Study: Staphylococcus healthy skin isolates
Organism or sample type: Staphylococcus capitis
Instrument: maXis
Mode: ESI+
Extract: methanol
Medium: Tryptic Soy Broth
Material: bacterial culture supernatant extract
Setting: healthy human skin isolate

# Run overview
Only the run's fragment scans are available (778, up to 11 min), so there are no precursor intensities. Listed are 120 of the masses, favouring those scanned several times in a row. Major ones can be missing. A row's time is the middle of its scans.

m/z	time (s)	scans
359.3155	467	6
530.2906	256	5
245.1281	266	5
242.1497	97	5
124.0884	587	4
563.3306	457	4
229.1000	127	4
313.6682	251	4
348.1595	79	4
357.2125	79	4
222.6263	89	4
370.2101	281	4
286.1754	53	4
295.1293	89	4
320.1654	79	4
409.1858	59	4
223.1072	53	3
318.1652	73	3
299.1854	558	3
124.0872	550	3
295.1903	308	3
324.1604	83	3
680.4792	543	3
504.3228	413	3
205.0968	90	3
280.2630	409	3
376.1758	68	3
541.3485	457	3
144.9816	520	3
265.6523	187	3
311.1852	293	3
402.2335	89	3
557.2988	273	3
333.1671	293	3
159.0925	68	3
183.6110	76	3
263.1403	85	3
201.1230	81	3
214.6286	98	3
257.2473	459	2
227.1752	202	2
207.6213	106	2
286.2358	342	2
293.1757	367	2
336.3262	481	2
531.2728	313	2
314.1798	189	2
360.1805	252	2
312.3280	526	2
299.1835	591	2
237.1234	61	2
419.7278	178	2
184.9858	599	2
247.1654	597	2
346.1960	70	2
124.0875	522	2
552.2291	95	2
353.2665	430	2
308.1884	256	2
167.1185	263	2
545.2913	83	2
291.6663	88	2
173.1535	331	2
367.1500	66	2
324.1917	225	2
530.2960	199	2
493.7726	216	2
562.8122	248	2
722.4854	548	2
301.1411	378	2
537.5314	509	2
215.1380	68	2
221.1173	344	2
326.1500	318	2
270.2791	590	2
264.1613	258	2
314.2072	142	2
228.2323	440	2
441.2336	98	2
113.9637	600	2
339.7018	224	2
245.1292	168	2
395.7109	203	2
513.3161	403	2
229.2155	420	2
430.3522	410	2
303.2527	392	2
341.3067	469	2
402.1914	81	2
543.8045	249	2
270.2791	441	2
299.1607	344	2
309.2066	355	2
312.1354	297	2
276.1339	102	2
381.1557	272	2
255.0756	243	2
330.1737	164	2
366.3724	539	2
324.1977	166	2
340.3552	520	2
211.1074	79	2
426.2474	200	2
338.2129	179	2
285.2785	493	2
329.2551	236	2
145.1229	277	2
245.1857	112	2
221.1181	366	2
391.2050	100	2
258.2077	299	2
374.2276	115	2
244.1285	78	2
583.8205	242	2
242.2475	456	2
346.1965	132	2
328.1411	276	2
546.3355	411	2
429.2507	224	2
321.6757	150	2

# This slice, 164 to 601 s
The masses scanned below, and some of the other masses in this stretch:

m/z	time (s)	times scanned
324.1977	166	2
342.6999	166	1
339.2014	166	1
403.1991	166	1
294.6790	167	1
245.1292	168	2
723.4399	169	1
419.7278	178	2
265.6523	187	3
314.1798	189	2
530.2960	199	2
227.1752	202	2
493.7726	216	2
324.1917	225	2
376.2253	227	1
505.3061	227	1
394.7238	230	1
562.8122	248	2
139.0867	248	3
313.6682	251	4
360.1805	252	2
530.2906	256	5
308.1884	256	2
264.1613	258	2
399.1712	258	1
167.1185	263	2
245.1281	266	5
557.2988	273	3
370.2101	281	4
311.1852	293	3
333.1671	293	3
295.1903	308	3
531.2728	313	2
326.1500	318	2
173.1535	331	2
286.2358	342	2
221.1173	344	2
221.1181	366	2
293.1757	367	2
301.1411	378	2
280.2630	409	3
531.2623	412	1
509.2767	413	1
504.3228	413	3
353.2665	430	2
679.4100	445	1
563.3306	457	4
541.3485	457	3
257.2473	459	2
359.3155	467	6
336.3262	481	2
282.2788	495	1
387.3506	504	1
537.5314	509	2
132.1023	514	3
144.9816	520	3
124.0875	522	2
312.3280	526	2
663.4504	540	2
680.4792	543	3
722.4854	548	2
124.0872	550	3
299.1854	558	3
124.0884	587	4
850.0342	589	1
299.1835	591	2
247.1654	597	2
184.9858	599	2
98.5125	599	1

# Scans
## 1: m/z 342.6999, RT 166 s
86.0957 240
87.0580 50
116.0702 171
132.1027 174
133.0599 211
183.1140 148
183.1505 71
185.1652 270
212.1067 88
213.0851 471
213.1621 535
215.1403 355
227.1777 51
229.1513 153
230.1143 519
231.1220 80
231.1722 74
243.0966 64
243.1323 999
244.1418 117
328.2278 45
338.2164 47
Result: Fragments with one fitting formula: 116.0702 C5H10NO2+, 86.0957 C5H12N+. Commonly read as 86.0957 (leucine or isoleucine immonium), though other structures fit.

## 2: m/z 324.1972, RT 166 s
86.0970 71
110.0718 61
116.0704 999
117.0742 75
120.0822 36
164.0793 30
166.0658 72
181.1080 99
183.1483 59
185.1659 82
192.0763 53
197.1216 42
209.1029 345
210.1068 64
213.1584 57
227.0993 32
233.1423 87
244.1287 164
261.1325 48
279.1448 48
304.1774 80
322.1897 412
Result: Fragments with one fitting formula: 116.0704 C5H10NO2+, 86.0970 C5H12N+.

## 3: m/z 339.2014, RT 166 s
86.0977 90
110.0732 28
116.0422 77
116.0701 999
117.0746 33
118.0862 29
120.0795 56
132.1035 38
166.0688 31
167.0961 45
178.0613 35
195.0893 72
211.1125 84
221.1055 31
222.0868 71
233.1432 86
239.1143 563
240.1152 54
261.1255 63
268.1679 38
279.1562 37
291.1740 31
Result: Tentative composition C16H27N4O4+. (p = 0.77).
Fragment ions:
  261.1255 C14H17N2O3+
  239.1143 C10H15N4O3+
  222.0868 C10H12N3O3+
  120.0795 C8H10N+
  116.0701 C5H10NO2+
  86.0977 C5H12N+

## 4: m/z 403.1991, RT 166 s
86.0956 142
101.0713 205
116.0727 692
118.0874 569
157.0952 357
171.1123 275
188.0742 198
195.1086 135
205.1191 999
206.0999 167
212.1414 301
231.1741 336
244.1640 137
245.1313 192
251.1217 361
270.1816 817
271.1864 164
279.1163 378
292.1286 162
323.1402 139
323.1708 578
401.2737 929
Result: Fragments with one fitting formula: 118.0874 C5H12NO2+, 101.0713 C4H9N2O+, 86.0956 C5H12N+.

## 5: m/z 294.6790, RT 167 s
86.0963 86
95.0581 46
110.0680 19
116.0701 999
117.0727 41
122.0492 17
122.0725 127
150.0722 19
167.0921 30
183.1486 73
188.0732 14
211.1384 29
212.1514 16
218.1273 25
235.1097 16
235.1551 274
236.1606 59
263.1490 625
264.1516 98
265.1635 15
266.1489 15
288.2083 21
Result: Fragments with one fitting formula: 86.0963 C5H12N+.

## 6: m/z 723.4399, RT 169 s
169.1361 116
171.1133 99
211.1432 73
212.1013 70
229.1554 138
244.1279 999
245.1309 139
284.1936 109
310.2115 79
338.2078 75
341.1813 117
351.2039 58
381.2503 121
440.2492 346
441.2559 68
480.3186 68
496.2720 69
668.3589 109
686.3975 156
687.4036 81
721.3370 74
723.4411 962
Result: Ion C34H59N8O9+, likely [M+H]+ of C34H58N8O9; structure open. (p = 0.89).
Fragment ions:
  723.4411 precursor
  229.1554 C11H21N2O3+
  171.1133 C8H15N2O2+

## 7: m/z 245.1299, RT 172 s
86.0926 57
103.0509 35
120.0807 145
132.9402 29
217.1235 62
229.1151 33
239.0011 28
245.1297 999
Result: Tentatively cyclo(L-Phe-D-Pro), O=C1NC(Cc2ccccc2)C(=O)N2CCCC12 or a related isomer (C14H16N2O2, [M+H]+).

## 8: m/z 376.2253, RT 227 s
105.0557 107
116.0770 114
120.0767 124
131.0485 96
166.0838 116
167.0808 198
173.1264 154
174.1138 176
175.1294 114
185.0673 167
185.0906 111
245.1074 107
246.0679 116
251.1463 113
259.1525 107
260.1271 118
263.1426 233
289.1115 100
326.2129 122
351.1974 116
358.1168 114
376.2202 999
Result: Tentative composition C20H30N3O4+. A better scan would help confirm this. (p = 0.78).
Fragment ions:
  376.2202 precursor
  263.1426 C19H19O+
  260.1271 C15H18NO3+
  245.1074 C17H13N2+
  185.0906 C8H13N2O3+
  174.1138 C8H16NO3+
  173.1264 C8H17N2O2+
  167.0808 C8H11N2O2+
  166.0838 C4H12N3O4+
  131.0485 C9H7O+
  120.0767 C3H10N3O2+
  105.0557 C4H9O3+

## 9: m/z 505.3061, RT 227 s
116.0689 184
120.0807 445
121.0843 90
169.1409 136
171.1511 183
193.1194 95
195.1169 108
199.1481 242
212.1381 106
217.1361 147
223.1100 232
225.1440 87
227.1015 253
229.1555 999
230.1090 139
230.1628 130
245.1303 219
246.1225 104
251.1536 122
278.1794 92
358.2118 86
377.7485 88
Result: Fragments with one fitting formula: 116.0689 C5H10NO2+.

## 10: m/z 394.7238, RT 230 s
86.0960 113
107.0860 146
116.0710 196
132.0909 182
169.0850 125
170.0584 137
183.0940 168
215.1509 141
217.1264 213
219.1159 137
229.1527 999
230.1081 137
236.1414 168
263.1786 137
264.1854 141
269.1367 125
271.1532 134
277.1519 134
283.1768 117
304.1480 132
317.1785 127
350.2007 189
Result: Fragments with one fitting formula: 116.0710 C5H10NO2+, 107.0860 C8H11+, 86.0960 C5H12N+.

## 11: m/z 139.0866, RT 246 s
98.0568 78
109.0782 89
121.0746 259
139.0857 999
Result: The ion is C7H11N2O+. (p = 0.96).
Fragment ions:
  139.0857 precursor
  121.0746 C7H9N2+ (loss of H2O)

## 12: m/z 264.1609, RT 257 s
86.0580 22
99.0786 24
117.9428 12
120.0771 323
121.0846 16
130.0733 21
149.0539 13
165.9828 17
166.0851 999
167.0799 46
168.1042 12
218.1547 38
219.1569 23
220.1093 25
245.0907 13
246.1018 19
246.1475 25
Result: Level 3: C15H21NO3 | [M+H]+ | Phe-C6:0 or isomer | CCCCCC(=O)NC(Cc1ccccc1)C(=O)O.
Fragment ions:
  218.1547 C14H20NO+ (loss of CH2O2)
  166.0851 C9H12NO2+ (loss of C6H10O)
  121.0846 C5H13O3+
  99.0786 C6H11O+

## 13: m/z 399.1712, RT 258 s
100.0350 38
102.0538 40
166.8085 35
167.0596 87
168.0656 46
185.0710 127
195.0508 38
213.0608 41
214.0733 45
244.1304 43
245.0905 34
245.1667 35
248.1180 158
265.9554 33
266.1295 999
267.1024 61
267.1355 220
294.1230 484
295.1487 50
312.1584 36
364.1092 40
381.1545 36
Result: Tentative formulas, best first: C22H27N2O3S+, score 0.60; C17H27N4O5S+, score 0.11. The first would be C22H26N2O3S as [M+H]+. If C22H27N2O3S+: assigned ions: 244.1304 C15H18NO2+, 185.0710 C11H9N2O+, 168.0656 C8H10NO3+, 167.0596 C11H7N2+.

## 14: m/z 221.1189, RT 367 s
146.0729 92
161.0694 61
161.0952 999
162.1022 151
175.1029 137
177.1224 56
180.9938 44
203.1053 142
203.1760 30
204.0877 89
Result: The ion is C13H17O3+. (p = 1.00).
Fragment ions:
  203.1053 C13H15O2+ (loss of H2O)
  161.0952 C11H13O+ (loss of C2H4O2)

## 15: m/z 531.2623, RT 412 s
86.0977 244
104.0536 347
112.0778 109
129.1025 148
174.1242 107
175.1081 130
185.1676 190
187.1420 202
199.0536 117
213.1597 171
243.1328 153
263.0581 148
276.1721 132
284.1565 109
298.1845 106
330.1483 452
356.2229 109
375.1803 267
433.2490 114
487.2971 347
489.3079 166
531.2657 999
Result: Fragments with one fitting formula: 86.0977 C5H12N+. Commonly read as 86.0977 (leucine or isoleucine immonium), though other structures fit.

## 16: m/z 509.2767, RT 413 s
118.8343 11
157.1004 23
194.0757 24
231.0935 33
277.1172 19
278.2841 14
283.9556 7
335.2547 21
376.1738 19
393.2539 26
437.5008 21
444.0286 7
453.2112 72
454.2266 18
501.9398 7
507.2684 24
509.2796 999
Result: Tentatively CC(C)(C)c1cc2c(c(C(C)(C)C)c1)OP(=O)(O)Oc1c(cc(C(C)(C)C)cc1C(C)(C)C)C2 (C29H43O4P, [M+Na]+). (p = 0.51). Class: Organic phosphoric acids and derivatives. This ion alone may not settle the call.
Fragment ions:
  509.2796 precursor
  453.2112 C25H35NaO4P+ (loss of C4H8)

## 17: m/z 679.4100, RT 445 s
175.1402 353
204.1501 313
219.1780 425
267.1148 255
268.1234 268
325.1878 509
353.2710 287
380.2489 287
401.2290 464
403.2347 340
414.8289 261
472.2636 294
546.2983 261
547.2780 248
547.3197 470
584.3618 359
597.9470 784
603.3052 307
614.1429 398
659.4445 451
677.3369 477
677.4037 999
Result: Tentative composition C39H60NaO8+. This ion alone may not settle the call.

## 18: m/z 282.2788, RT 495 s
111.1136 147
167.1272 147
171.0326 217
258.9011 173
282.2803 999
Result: Tentative composition C18H36NO+.

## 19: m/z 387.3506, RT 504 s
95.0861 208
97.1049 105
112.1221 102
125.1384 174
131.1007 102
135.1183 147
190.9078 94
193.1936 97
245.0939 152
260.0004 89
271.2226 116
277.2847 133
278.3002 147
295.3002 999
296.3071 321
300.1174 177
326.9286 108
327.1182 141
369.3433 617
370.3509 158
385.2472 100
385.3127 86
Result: Tentative composition C23H47O4+. A better scan would help confirm this.

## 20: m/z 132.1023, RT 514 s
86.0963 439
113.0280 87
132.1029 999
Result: Ion C6H14NO2+, likely [M+H]+ of C6H13NO2; structure open. (p = 0.92). Class: Carboxylic acids and derivatives.
Structure candidates for C6H13NO2 [M+H]+, most likely first:
  Leucine, CC(C)CC(N)C(=O)O 0.17
  Isoleucine, CCC(C)C(N)C(=O)O 0.05
  N-Methylvaline, CNC(C(=O)O)C(C)C 0.03
  not listed 0.75
Fragment ions:
  132.1029 precursor
  86.0963 C5H12N+ (loss of CH2O2)

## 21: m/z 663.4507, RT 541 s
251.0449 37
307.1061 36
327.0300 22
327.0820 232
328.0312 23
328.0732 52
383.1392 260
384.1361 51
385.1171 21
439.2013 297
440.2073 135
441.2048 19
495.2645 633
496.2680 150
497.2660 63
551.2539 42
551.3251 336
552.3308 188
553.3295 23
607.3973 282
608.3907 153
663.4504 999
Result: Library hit: Tris(2,4-di-tert-butylphenyl)phosphate; C42H63O4P; [M+H]+; CC(C)(C)c1ccc(OP(=O)(Oc2ccc(C(C)(C)C)cc2C(C)(C)C)Oc2ccc(C(C)(C)C)cc2C(C)(C)C)c(C(C)(C)C)c1. (Organic acids and derivatives > Organic phosphoric acids and derivatives).
Fragment ions:
  663.4504 precursor
  607.3973 C38H56O4P+ (loss of C4H8)
  551.3251 C34H48O4P+
  495.2645 C30H40O4P+
  439.2013 C26H32O4P+
  383.1392 C22H24O4P+

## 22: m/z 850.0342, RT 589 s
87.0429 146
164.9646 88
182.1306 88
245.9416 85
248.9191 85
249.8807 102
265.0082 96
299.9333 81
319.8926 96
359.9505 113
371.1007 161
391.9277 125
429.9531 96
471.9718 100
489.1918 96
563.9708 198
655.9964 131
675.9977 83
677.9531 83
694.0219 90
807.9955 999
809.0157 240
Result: Precursor loses C3H6 to 807.9955. Fragments with one fitting formula: 87.0429 C4H7O2+.

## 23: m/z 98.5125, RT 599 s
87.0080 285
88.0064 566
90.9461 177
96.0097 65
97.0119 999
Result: Unknown.

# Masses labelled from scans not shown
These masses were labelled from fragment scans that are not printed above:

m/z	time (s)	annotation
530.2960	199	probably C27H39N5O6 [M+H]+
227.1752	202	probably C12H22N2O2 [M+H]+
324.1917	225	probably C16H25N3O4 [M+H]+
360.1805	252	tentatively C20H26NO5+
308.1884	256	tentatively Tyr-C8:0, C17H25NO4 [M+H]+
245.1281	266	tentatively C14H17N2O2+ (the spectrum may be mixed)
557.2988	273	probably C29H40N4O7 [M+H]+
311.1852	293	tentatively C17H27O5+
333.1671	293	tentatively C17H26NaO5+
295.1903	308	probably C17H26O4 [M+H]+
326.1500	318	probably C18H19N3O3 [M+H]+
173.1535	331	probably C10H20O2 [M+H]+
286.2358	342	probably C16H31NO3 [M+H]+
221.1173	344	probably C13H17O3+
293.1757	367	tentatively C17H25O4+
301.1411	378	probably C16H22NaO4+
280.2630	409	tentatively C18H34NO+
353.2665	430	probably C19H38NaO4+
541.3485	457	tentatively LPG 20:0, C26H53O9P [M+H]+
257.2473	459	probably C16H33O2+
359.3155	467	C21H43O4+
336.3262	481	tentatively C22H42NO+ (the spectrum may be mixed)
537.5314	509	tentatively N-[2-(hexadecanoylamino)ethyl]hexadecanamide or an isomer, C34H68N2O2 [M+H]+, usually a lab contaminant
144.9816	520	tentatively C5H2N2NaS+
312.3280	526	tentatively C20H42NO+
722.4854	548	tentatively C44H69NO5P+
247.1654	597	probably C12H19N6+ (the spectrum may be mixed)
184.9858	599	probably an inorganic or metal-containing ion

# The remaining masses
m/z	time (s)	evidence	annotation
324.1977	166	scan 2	unknown
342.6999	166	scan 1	unknown
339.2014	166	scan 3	tentatively C16H27N4O4+
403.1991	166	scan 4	unknown
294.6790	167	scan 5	unknown
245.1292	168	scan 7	tentatively cyclo(L-Phe-D-Pro) or an isomer, C14H16N2O2 [M+H]+
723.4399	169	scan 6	probably C34H58N8O9 [M+H]+
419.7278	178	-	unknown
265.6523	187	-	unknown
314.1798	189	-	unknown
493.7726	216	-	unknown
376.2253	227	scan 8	tentatively C20H30N3O4+
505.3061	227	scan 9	unknown
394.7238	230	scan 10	unknown
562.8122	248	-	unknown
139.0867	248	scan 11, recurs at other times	C7H11N2O+ (perhaps background, or a peak's tail)
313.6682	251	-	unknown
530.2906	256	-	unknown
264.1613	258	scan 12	tentatively Phe-C6:0 or an isomer, C15H21NO3 [M+H]+
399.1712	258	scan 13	unknown
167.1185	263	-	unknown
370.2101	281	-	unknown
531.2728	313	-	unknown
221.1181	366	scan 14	C13H17O3+
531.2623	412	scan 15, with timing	probably [M+2Na-H]+ of the molecule that gives 509.2767 (C29H43O4P), usually a lab contaminant
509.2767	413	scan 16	tentatively CC(C)(C)c1cc2c(c(C(C)(C)C)c1)OP(=O)(O)Oc1c(cc(C(C)(C)C)cc1C(C)(C)C)C2, C29H43O4P [M+Na]+, usually a lab contaminant
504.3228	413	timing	probably [M+NH4]+ of the molecule that gives 509.2767 (C29H43O4P), usually a lab contaminant
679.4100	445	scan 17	tentatively C39H60NaO8+
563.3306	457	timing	probably [M+Na]+ of the molecule that gives 541.3485 (tentatively LPG 20:0)
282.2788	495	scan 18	tentatively C18H36NO+
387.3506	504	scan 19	tentatively C23H47O4+
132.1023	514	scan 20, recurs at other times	probably C6H13NO2 [M+H]+ (perhaps background, or a peak's tail)
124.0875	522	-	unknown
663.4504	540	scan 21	putatively Tris(2,4-di-tert-butylphenyl)phosphate, C42H63O4P [M+H]+, usually a lab contaminant
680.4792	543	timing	probably [M+NH4]+ of the molecule that gives 663.4504 (putatively Tris(2,4-di-tert-butylphenyl)phosphate), usually a lab contaminant
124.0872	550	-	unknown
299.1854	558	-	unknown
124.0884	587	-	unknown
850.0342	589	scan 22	unknown
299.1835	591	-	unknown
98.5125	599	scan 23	unknown

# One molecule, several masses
- At 413 s, 3 masses probably come from one molecule, tentatively CC(C)(C)c1cc2c(c(C(C)(C)C)c1)OP(=O)(O)Oc1c(cc(C(C)(C)C)cc1C(C)(C)C)C2 (C29H43O4P), usually a lab contaminant: 509.2767 [M+Na]+, 504.3228 [M+NH4]+ and 531.2623 [M+2Na-H]+.
- At 457 s, 2 masses probably come from one molecule, tentatively LPG 20:0 (C26H53O9P): 541.3485 [M+H]+ and 563.3306 [M+Na]+.
- At 540 s, 2 masses probably come from one molecule, putatively Tris(2,4-di-tert-butylphenyl)phosphate (C42H63O4P), usually a lab contaminant: 663.4504 [M+H]+ and 680.4792 [M+NH4]+.